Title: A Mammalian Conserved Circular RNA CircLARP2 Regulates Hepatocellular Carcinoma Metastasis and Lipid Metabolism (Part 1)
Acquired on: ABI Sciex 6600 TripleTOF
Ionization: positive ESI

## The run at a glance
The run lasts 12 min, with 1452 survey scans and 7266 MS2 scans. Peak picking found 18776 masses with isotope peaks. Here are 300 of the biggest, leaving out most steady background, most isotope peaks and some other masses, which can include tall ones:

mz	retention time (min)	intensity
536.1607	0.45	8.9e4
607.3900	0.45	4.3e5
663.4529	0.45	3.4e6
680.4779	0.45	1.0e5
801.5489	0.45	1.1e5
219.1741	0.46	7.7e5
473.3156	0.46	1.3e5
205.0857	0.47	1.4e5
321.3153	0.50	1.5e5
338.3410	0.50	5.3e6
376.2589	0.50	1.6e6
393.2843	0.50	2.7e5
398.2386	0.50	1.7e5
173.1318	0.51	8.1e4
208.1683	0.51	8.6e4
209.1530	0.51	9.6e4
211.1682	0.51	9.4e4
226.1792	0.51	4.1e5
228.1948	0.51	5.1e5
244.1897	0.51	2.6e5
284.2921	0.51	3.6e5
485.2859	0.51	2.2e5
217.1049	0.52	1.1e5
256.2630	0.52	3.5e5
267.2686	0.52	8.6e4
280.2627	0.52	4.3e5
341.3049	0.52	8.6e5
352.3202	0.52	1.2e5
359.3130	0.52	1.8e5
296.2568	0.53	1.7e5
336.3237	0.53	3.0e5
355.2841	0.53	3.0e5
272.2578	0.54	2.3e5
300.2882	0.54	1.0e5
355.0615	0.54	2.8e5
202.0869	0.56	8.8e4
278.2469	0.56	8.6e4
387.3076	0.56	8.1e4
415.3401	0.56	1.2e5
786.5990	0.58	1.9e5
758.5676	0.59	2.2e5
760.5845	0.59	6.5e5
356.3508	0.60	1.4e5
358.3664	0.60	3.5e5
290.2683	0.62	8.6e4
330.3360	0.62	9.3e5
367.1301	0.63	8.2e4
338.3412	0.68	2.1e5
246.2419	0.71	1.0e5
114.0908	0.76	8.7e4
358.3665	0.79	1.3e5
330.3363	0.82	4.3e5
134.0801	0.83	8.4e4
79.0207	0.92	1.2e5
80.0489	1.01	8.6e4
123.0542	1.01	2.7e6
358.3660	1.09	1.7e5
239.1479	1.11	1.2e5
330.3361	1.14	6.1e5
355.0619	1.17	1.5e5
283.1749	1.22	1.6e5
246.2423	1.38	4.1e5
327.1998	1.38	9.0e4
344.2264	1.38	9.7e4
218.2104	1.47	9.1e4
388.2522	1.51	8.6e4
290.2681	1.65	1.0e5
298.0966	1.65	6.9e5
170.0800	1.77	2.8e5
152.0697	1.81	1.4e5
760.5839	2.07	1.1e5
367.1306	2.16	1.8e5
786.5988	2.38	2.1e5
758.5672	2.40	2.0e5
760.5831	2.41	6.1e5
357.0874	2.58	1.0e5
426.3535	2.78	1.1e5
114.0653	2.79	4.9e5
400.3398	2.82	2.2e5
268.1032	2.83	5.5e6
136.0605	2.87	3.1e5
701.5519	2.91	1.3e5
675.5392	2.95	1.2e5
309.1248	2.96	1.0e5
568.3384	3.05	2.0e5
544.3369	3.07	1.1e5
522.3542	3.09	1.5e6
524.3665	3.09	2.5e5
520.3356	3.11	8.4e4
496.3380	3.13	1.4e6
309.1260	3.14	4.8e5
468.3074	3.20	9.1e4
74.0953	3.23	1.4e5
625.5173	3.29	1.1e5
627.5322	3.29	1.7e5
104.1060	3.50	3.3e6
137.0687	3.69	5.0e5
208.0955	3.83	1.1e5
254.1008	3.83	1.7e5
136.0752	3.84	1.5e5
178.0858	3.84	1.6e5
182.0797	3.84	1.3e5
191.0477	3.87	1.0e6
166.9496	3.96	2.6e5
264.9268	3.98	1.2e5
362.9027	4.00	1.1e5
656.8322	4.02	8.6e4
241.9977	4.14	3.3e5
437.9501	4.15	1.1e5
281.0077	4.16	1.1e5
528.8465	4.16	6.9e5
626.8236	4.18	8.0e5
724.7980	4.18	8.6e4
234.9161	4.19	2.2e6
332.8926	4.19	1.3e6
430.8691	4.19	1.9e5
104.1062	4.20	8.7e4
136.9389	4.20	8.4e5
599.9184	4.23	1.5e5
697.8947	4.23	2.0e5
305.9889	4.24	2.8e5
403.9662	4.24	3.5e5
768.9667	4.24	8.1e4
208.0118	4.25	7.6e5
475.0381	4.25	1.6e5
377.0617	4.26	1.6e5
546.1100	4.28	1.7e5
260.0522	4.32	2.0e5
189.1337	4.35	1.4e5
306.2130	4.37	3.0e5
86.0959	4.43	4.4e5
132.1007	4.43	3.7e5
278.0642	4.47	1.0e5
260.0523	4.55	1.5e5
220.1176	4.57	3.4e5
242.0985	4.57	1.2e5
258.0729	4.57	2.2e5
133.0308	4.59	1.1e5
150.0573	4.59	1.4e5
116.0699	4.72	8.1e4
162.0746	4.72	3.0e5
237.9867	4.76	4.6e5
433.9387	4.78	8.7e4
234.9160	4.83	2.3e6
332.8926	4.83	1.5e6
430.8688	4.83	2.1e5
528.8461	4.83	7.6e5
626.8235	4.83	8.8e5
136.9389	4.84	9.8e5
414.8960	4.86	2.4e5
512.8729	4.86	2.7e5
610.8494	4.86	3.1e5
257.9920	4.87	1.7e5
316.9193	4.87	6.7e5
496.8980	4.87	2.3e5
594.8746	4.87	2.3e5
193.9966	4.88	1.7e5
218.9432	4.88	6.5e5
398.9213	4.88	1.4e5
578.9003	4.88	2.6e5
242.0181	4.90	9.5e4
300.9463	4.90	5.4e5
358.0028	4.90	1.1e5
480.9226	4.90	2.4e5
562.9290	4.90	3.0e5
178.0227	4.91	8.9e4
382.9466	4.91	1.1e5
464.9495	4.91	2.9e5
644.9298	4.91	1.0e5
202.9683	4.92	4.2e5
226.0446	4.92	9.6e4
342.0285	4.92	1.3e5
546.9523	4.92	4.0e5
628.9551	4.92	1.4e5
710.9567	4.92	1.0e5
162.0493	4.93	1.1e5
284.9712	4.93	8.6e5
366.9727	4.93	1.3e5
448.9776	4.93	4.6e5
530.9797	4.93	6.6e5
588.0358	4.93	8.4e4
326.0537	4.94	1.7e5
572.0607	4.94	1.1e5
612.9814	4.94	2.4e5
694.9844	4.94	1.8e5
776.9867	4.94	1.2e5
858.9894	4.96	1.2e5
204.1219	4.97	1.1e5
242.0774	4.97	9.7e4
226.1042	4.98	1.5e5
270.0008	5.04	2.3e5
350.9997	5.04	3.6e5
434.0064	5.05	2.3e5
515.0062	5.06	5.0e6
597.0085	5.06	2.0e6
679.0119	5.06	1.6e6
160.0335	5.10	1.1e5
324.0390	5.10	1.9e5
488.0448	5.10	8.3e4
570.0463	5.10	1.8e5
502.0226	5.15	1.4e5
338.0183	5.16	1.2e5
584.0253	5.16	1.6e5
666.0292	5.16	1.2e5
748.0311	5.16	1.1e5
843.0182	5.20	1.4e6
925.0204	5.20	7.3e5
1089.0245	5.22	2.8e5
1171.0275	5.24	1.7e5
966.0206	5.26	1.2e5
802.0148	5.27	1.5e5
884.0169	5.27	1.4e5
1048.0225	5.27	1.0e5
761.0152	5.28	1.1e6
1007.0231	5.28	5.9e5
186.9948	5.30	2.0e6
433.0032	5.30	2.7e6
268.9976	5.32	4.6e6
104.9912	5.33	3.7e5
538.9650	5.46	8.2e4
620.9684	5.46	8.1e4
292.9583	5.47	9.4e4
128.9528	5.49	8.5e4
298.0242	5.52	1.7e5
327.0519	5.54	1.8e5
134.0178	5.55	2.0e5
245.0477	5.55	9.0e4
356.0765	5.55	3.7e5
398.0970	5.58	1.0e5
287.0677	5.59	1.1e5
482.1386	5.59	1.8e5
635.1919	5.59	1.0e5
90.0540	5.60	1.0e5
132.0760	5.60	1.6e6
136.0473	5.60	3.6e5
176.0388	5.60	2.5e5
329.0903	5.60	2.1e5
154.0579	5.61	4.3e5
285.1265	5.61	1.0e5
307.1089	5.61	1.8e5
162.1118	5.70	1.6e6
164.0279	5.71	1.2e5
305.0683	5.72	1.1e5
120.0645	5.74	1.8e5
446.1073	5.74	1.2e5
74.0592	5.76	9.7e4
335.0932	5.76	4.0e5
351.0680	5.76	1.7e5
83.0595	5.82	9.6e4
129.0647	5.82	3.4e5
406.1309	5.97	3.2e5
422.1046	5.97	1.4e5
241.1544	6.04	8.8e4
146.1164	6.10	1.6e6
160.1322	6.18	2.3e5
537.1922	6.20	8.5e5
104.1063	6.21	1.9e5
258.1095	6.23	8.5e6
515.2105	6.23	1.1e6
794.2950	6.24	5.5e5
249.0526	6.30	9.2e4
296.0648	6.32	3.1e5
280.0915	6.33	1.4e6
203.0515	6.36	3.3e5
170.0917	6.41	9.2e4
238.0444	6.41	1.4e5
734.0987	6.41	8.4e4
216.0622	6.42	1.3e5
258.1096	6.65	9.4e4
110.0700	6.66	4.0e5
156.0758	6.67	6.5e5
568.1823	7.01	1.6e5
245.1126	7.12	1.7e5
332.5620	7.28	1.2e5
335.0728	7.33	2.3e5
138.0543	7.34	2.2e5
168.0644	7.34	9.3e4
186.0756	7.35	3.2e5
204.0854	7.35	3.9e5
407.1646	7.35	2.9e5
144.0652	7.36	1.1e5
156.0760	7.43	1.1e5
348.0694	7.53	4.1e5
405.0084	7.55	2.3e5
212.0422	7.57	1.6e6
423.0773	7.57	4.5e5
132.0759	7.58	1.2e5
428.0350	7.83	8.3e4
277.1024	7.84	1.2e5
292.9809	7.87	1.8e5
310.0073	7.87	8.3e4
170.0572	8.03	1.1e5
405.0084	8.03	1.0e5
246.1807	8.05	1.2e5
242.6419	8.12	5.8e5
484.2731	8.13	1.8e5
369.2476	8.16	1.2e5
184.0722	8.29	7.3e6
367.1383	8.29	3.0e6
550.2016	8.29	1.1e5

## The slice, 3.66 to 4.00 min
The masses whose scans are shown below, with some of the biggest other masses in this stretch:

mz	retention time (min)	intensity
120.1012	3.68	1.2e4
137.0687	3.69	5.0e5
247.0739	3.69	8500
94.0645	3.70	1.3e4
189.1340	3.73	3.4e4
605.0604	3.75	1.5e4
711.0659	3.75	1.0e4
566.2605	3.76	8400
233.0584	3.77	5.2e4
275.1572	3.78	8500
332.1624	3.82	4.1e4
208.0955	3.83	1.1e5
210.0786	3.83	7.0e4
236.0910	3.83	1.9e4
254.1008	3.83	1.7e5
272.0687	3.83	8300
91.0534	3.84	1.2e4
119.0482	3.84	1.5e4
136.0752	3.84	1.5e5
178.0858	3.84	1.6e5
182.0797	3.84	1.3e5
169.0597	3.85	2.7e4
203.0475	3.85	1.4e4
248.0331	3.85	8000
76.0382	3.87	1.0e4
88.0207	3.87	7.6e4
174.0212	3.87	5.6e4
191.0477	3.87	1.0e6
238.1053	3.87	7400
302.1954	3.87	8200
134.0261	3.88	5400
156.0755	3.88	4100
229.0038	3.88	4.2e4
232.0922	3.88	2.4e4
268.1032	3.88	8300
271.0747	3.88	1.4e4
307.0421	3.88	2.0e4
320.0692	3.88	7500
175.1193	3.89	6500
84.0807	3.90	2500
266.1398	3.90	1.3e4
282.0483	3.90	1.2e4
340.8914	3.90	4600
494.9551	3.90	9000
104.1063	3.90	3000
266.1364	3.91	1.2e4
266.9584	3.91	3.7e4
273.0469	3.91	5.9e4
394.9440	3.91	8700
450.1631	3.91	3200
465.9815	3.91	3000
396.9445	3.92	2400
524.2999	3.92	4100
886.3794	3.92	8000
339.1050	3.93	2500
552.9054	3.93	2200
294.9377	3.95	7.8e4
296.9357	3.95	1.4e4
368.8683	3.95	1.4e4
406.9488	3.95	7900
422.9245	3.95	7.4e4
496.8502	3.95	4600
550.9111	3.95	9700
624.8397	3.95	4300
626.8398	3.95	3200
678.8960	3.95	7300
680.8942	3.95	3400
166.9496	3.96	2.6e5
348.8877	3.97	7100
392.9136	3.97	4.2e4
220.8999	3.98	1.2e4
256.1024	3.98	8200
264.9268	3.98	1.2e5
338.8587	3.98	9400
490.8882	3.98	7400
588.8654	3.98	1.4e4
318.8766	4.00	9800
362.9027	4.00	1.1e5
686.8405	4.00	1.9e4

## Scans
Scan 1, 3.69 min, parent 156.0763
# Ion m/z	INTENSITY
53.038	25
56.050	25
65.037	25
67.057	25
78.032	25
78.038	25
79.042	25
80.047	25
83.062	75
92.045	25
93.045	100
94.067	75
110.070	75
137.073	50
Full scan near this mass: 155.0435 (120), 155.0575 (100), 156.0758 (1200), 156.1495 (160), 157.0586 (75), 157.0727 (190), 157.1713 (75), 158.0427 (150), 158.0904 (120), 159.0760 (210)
Tentatively histidine, NC(Cc1c[nH]cn1)C(=O)O or a related isomer (C6H9N3O2, [M+H]+). (p = 0.65). Likely class: Carboxylic acids and derivatives.
Structure candidates for C6H9N3O2 [M+H]+, most likely first:
  histidine, NC(Cc1c[nH]cn1)C(=O)O 36%
  NC(Cc1cn2n1C2)C(=O)O 3%
  something else 61%
Annotated peaks:
  53.038: C4H5+
  56.050: C3H6N+
  65.037: C5H5+ (CH5N3O2 lost)
  93.045: C5H5N2+ (CH5NO2 lost)
  110.070: C5H8N3+ (CH2O2 lost)

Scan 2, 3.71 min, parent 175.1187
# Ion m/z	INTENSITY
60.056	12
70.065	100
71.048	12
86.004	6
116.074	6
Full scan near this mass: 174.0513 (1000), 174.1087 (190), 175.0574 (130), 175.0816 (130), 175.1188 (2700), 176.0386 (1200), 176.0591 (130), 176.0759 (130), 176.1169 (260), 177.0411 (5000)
Tentatively Arginine, NC(N)=NCCCC(N)C(=O)O or a related isomer (C6H14N4O2, [M+H]+). (p = 0.55). Likely class: Carboxylic acids and derivatives.
Structure candidates for C6H14N4O2 [M+H]+, most likely first:
  Arginine, NC(N)=NCCCC(N)C(=O)O 44%
  something else 56%
Annotated peaks:
  70.065: C4H8N+

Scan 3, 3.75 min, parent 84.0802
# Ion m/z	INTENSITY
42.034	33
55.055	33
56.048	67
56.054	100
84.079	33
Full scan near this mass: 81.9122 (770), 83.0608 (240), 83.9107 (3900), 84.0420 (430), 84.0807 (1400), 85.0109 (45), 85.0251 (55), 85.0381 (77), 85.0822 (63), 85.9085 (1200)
The ion is C5H10N+. Possibly formed in the source. (p = 0.97) The spectrum may be mixed.
Annotated peaks:
  42.034: C2H4N+ (C3H6 lost)
  55.055: C4H7+ (CH3N lost)
  56.048: C3H6N+ (C2H4 lost)
  84.079: precursor

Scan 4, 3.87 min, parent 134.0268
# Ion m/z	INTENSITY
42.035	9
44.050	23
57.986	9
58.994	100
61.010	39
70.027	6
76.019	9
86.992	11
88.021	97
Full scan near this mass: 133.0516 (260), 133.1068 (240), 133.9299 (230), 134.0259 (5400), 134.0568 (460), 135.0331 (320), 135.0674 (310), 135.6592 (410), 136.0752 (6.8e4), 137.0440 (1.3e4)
Putatively Thiazolidine-4-carboxylic acid (C4H7NO2S, [M+H]+): O=C(O)C1CSCN1.
Annotated peaks:
  44.050: C2H6N+ (C2H2O2S lost)
  58.994: C2H3S+ (C2H5NO2 lost)
  61.010: C2H5S+ (C2H3NO2 lost)
  88.021: C3H6NS+ (CH2O2 lost)

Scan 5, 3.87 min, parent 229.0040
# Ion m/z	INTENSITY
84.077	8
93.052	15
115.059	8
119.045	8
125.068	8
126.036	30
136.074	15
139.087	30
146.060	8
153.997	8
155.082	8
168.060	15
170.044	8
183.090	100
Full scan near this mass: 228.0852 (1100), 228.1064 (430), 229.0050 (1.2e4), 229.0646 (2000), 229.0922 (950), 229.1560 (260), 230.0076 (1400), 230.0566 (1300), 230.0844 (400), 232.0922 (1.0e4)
The ion is C6H10KN2O3S+. This ion alone may not settle the call. Much of the strong signal is not assigned to this ion.

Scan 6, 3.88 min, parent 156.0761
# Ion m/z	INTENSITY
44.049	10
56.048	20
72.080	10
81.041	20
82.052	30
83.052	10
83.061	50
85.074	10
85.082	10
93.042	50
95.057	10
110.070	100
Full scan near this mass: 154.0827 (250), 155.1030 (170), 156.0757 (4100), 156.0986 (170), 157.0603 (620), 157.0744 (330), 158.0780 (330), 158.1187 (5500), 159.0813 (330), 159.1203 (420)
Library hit: histidine; C6H9N3O2; [M+H]+; NC(Cc1cnc[nH]1)C(=O)O. Compound class: Organic acids and derivatives > Carboxylic acids and derivatives.
Annotated peaks:
  56.048: C3H6N+
  83.061: C4H7N2+ (C2H3NO2 lost)
  110.070: C5H8N3+ histidine immonium

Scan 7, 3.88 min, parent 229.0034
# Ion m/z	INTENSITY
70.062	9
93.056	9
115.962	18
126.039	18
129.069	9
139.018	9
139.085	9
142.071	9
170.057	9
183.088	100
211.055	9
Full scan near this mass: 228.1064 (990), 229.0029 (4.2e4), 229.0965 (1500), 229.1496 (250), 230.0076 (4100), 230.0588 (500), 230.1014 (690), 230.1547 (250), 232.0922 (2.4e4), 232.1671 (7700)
The ion is C6H10KN2O3S+. This ion alone may not settle the call. Much of the strong signal is not assigned to this ion.

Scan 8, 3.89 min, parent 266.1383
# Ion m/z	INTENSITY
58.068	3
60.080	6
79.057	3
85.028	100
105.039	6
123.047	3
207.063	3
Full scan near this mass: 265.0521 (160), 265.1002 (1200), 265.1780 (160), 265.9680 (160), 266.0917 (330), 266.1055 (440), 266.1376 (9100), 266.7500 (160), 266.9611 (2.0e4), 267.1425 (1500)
The ion is C14H20NO4+. (p = 1.00).
Annotated peaks:
  60.080: C3H10N+
  85.028: C4H5O2+

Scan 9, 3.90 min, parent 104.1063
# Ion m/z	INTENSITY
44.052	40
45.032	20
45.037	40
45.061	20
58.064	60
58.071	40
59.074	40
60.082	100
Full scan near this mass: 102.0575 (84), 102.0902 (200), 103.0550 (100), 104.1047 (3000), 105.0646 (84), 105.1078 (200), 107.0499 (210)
The ion is C5H14NO+. A better scan would help confirm this. Much of the strong signal is not assigned to this ion.

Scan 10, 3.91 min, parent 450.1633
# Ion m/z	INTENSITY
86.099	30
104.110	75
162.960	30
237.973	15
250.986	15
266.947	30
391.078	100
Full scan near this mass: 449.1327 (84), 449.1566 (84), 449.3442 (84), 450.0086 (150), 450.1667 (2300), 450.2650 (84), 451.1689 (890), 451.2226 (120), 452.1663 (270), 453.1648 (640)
Tentative composition C17H34KNO8P+. This ion alone may not settle the call. Much of the strong signal is not assigned to this ion.

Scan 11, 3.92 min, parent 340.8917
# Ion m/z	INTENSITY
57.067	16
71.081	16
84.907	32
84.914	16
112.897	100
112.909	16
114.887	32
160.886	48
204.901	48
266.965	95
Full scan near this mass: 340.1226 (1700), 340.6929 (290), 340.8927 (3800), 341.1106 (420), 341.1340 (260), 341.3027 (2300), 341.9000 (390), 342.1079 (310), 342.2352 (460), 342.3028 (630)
Reads as inorganic or metal-containing ion. (p = 0.65) The spectrum may be mixed.

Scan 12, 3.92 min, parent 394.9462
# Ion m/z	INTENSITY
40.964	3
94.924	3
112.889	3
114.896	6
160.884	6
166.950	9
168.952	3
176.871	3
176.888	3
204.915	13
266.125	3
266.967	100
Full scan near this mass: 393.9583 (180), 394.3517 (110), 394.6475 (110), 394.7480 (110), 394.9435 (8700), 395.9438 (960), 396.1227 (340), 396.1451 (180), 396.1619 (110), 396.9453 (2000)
Reads as inorganic or metal-containing ion. (p = 0.65)

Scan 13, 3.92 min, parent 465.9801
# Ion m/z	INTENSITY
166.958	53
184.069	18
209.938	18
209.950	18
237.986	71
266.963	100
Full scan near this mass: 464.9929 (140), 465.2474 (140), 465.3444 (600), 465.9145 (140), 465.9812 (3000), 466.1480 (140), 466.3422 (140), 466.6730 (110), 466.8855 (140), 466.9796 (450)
Reads as inorganic or metal-containing ion. (p = 0.65)

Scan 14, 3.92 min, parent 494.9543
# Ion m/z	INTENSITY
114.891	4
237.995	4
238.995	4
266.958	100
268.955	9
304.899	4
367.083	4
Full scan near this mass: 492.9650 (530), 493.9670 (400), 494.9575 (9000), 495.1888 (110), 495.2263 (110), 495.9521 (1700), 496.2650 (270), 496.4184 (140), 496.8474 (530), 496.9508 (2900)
Reads as inorganic or metal-containing ion. (p = 0.65)

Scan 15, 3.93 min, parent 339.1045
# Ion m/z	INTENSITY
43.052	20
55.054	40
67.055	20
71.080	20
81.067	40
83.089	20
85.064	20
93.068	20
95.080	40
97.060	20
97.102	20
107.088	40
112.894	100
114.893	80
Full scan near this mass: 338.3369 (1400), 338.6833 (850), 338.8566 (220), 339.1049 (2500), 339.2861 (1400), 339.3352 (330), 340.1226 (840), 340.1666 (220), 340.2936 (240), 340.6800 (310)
Fragments with one fitting formula: 97.102 C7H13+, 67.055 C5H7+, 55.054 C4H7+. No formula scored well. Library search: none. The spectrum may be mixed.

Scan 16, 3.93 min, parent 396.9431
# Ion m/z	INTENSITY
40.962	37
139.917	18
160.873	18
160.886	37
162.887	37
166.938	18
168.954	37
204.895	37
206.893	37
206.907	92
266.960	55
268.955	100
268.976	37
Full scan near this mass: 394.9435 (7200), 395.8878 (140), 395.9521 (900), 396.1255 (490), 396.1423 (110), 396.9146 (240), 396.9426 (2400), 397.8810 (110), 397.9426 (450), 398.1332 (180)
Reads as inorganic or metal-containing ion. (p = 0.65)

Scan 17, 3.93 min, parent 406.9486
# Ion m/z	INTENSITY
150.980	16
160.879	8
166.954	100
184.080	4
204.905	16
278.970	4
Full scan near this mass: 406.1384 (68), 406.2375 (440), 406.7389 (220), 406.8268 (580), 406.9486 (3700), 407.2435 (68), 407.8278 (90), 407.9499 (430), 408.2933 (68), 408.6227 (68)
Reads as inorganic or metal-containing ion. (p = 0.80)

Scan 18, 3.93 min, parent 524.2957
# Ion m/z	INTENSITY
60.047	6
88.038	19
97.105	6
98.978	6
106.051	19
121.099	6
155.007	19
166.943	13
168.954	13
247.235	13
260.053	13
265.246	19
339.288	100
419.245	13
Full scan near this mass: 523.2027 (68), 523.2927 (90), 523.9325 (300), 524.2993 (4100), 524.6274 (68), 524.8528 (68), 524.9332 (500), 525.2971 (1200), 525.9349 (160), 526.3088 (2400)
[M+H]+ of LPS 18:1, C24H46NO9P. (p = 0.91).
Annotated peaks:
  88.038: C3H6NO2+
  106.051: C3H8NO3+
  168.954: C2H2O7P+
  339.288: C21H39O3+
  419.245: C24H35O6+

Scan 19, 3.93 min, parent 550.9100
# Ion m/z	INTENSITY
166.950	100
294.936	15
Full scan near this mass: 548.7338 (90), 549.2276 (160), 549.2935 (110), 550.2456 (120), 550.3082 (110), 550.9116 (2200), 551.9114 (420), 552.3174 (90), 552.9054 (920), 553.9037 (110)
Reads as inorganic or metal-containing ion. (p = 0.65)

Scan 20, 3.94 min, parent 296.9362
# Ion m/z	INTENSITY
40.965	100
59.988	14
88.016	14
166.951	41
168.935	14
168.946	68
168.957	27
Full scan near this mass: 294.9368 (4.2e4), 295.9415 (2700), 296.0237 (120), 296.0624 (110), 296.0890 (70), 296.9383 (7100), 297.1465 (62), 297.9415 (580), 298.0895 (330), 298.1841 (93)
Reads as inorganic or metal-containing ion. (p = 0.65)

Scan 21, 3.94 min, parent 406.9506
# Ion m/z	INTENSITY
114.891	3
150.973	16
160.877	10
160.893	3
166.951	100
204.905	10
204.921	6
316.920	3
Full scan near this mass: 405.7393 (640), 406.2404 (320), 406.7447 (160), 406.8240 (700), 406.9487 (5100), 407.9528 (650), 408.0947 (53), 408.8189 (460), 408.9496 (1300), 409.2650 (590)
Reads as inorganic or metal-containing ion. (p = 0.80)

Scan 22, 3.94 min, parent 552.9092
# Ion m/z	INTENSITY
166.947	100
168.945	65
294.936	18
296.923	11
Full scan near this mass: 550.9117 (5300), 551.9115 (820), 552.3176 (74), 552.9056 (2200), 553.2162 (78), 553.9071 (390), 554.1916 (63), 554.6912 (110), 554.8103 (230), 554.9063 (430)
Reads as inorganic or metal-containing ion. (p = 0.65)

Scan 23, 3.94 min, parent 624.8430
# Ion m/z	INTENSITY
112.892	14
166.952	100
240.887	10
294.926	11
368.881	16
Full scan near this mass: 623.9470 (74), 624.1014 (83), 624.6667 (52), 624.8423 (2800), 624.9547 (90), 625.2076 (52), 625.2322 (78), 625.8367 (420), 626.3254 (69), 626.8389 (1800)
Reads as inorganic or metal-containing ion. (p = 0.65)

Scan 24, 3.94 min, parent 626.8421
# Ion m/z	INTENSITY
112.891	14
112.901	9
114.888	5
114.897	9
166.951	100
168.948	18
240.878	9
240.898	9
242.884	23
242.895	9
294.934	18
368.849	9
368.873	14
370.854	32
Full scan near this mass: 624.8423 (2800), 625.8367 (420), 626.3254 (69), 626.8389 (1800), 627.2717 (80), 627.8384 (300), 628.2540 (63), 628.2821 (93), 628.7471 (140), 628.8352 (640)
Reads as inorganic or metal-containing ion. (p = 0.80)

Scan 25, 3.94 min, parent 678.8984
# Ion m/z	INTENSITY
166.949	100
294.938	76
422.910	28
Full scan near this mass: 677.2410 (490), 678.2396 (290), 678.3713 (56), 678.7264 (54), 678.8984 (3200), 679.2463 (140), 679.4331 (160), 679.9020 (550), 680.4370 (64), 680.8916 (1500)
Reads as inorganic or metal-containing ion. (p = 0.80)

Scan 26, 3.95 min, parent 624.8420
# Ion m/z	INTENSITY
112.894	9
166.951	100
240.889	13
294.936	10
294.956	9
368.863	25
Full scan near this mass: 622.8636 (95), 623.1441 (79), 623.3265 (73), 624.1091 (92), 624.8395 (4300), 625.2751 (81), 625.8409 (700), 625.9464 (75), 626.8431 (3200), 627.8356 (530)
Reads as inorganic or metal-containing ion. (p = 0.80)

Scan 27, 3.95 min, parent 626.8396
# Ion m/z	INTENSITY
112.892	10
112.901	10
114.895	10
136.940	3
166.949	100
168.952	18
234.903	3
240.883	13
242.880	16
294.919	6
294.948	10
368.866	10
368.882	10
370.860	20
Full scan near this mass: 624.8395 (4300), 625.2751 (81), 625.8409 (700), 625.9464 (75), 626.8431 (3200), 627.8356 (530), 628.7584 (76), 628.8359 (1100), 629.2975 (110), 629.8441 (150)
Reads as inorganic or metal-containing ion. (p = 0.80)

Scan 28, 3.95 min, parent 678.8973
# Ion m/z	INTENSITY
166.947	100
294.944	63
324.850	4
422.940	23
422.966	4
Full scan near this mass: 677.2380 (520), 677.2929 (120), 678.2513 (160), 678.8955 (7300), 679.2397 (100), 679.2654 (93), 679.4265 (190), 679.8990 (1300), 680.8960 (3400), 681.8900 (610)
Reads as inorganic or metal-containing ion. (p = 0.80)

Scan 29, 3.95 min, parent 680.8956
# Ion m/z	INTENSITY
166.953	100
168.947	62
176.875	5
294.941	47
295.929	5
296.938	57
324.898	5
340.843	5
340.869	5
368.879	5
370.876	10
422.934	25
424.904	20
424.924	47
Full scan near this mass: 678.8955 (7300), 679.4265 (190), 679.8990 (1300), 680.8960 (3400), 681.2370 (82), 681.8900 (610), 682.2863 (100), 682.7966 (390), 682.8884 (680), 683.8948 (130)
Reads as inorganic or metal-containing ion. (p = 0.65)

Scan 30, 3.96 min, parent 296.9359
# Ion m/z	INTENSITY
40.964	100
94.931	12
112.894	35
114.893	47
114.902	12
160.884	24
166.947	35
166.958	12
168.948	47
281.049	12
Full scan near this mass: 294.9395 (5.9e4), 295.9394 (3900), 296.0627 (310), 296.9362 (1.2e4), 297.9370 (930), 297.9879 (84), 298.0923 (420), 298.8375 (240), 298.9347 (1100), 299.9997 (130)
Reads as inorganic or metal-containing ion. (p = 0.65)

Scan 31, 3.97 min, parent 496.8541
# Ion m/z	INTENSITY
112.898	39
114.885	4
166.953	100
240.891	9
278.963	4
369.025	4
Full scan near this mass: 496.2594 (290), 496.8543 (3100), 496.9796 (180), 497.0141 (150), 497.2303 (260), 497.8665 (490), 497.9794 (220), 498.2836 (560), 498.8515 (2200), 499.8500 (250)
Reads as inorganic or metal-containing ion. (p = 0.65)

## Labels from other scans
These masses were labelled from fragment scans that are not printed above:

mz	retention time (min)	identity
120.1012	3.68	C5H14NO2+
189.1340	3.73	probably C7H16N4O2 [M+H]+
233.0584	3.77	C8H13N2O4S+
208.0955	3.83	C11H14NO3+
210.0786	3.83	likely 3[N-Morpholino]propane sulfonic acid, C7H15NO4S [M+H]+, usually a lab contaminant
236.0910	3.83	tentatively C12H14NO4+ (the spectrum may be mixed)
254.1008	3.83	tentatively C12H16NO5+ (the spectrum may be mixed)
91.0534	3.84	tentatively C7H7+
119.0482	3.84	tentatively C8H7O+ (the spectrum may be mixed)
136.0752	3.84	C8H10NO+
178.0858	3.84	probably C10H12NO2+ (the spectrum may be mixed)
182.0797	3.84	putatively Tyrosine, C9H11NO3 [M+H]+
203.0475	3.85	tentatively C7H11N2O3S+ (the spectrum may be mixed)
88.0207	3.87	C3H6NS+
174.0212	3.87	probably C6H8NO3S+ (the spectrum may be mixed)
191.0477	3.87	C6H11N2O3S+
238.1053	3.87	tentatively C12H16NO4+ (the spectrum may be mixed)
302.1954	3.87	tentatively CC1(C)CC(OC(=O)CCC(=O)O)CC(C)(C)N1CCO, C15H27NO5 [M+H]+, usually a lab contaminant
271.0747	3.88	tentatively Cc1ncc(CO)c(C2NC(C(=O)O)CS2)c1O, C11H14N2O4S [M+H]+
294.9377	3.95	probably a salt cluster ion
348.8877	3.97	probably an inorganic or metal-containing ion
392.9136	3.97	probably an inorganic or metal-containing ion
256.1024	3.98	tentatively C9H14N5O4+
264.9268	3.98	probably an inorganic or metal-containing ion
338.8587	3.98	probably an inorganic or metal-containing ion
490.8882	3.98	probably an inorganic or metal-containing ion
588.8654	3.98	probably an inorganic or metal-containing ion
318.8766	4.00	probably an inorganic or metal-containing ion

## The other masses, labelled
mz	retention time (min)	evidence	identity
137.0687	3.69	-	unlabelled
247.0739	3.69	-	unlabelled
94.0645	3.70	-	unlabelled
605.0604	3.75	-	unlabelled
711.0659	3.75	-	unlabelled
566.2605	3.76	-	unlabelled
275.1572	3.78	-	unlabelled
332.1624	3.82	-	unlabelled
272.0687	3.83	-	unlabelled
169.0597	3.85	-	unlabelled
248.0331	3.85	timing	probably [M+K]+ of the molecule that gives 210.0786 (likely 3[N-Morpholino]propane sulfonic acid), usually a lab contaminant
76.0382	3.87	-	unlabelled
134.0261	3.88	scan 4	putatively Thiazolidine-4-carboxylic acid, C4H7NO2S [M+H]+
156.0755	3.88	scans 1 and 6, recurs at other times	putatively histidine, C6H9N3O2 [M+H]+ (perhaps background, or a peak's tail)
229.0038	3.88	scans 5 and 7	probably C6H10KN2O3S+ (the spectrum may be mixed)
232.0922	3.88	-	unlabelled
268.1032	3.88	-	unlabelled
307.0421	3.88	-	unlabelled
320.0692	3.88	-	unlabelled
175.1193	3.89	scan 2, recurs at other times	tentatively Arginine or an isomer, C6H14N4O2 [M+H]+ (perhaps background, or a peak's tail)
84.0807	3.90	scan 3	probably C5H10N+ (the spectrum may be mixed)
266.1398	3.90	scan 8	C14H20NO4+
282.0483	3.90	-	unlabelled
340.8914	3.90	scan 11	probably an inorganic or metal-containing ion
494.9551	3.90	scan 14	probably an inorganic or metal-containing ion
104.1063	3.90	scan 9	probably C5H14NO+ (the spectrum may be mixed)
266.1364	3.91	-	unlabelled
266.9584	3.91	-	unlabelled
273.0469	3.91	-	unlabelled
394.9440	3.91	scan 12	probably an inorganic or metal-containing ion
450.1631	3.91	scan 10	tentatively C17H34KNO8P+ (the spectrum may be mixed)
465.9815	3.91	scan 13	probably an inorganic or metal-containing ion
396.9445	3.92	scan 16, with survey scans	probably an isotope peak of 394.9440
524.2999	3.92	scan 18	LPS 18:1, C24H46NO9P [M+H]+
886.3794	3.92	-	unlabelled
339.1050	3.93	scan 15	unlabelled
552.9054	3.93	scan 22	probably an inorganic or metal-containing ion
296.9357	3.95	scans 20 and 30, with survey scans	probably an isotope peak of 294.9377
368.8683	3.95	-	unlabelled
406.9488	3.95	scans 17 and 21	probably an inorganic or metal-containing ion
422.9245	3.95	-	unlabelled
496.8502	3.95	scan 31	probably an inorganic or metal-containing ion
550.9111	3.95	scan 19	probably an inorganic or metal-containing ion
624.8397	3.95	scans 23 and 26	probably an inorganic or metal-containing ion
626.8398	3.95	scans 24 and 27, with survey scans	probably an isotope peak of 624.8397
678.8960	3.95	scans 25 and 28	probably an inorganic or metal-containing ion
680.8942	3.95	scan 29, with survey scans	probably an isotope peak of 678.8960
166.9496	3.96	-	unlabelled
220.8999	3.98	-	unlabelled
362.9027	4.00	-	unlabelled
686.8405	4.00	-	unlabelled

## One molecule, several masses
- At 3.83 min, 2 masses probably come from one molecule, likely 3[N-Morpholino]propane sulfonic acid (C7H15NO4S), usually a lab contaminant: 210.0786 [M+H]+ and 248.0331 [M+K]+.